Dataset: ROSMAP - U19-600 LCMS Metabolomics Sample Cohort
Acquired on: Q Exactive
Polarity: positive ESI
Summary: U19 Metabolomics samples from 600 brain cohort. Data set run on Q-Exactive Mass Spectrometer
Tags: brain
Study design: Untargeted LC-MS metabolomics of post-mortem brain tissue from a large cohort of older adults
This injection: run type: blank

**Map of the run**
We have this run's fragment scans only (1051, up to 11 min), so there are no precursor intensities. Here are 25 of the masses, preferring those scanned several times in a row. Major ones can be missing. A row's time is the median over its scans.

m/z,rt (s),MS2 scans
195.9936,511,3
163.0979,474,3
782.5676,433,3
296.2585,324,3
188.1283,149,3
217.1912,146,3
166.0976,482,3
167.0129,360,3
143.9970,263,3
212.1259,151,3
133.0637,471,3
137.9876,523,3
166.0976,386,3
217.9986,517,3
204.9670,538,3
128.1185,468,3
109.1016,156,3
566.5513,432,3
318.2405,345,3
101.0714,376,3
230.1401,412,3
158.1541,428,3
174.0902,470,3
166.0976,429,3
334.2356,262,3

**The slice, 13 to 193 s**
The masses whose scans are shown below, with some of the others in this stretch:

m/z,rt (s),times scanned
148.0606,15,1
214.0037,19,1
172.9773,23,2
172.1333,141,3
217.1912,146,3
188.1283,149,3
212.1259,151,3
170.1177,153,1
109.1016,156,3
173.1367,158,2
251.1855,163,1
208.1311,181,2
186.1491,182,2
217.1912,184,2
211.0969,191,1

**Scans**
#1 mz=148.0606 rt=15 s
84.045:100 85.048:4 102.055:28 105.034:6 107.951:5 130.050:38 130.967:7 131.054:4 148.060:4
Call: C5H9NO4, seen as [M+H]+. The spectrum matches glutamic acid, NC(CCC(=O)O)C(=O)O (MSI level 2). A positional isomer or stereoisomer could give the same spectrum. Class: Carboxylic acids and derivatives.
Peak assignments: m/z 84.045 C4H6NO+ loss of CH2O2 + H2O; m/z 102.055 C4H8NO2+ loss of CH2O2; m/z 130.050 C5H8NO3+ loss of H2O; m/z 148.060 C5H10NO4+ precursor

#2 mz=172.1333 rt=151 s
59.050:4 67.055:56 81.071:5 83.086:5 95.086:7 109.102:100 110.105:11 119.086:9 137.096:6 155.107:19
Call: C9H18NO2+; most likely C9H14O2 as [M+NH4]+. No structure assigned.
Peak assignments: m/z 59.050 C3H7O+; m/z 67.055 C5H7+; m/z 81.071 C6H9+ loss of C3H9NO2; m/z 83.086 C6H11+ loss of C3H7NO2; m/z 95.086 C7H11+ loss of C2H7NO2; m/z 109.102 C8H13+ loss of CH5NO2; m/z 119.086 C9H11+ loss of 2 H2O + NH3; m/z 137.096 C9H13O+ loss of H2O + NH3; m/z 155.107 C9H15O2+ loss of NH3

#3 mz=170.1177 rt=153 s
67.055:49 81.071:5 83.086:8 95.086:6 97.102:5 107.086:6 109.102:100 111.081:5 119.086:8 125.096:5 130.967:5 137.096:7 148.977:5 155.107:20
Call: Ion formula C9H16NO2+; adduct and structure open.
Peak assignments: m/z 67.055 C5H7+; m/z 81.071 C6H9+ loss of C3H7NO2; m/z 83.086 C6H11+ loss of C3H5NO2; m/z 95.086 C7H11+ loss of C2H5NO2; m/z 97.102 C7H13+ loss of C2H3NO2; m/z 107.086 C8H11+ loss of CH5NO2; m/z 109.102 C8H13+ loss of CH3NO2; m/z 111.081 C7H11O+ loss of C2H5NO; m/z 125.096 C8H13O+ loss of CH3NO

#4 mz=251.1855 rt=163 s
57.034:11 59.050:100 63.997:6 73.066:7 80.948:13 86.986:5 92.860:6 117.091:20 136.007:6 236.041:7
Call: C12H27O5+; most likely C12H26O5 as [M+H]+. No structure assigned. Class: Organooxygen compounds.
Peak assignments: m/z 57.034 C3H5O+; m/z 59.050 C3H7O+; m/z 73.066 C4H9O+; m/z 117.091 C6H13O2+
Chance of each structure for C12H26O5 [M+H]+: Tetrapropylene glycol, CC(O)COC(C)COC(C)COC(C)CO: 53%; CC(O)COC(C)COCC(C)OCC(C)O: 6%; 1-[2-[2-(2-hydroxypropoxy)propoxy]propoxy]propan-2-ol, CC(O)COCC(C)OCC(C)OCC(C)O: 5%; CC(O)COCC(C)OC(C)COCC(C)O: 5%; 3-[3-[3-(3-hydroxypropoxy)propoxy]propoxy]propan-1-ol, OCCCOCCCOCCCOCCCO: 5%; not listed: 26%

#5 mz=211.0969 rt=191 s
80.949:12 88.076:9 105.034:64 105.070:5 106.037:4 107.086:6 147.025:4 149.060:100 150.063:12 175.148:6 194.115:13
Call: C11H15O4+; most likely C11H14O4 as [M+H]+. No structure assigned. Class: Benzene and substituted derivatives.
Peak assignments: m/z 105.034 C7H5O+; m/z 105.070 C8H9+; m/z 107.086 C8H11+; m/z 149.060 C9H9O2+ loss of C2H6O2
Chance of each structure for C11H14O4 [M+H]+: 2-(2-Hydroxyethoxy)ethyl benzoate, O=C(OCCOCCO)c1ccccc1: 59%; not listed: 41%

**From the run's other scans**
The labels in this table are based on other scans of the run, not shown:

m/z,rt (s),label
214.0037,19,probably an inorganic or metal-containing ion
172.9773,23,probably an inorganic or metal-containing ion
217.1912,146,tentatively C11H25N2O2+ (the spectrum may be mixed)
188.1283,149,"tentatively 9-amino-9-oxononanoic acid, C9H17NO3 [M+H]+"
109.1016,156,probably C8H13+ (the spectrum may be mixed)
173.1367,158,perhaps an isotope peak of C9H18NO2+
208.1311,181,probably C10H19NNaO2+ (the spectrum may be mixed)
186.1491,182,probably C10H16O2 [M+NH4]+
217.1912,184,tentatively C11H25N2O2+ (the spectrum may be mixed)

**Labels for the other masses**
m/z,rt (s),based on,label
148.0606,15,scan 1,"putatively glutamic acid, C5H9NO4 [M+H]+"
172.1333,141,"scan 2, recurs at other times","probably C9H14O2 [M+NH4]+ (perhaps background, or a peak's tail)"
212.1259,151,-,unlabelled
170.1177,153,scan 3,C9H16NO2+
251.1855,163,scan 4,probably C12H26O5 [M+H]+
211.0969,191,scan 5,probably C11H14O4 [M+H]+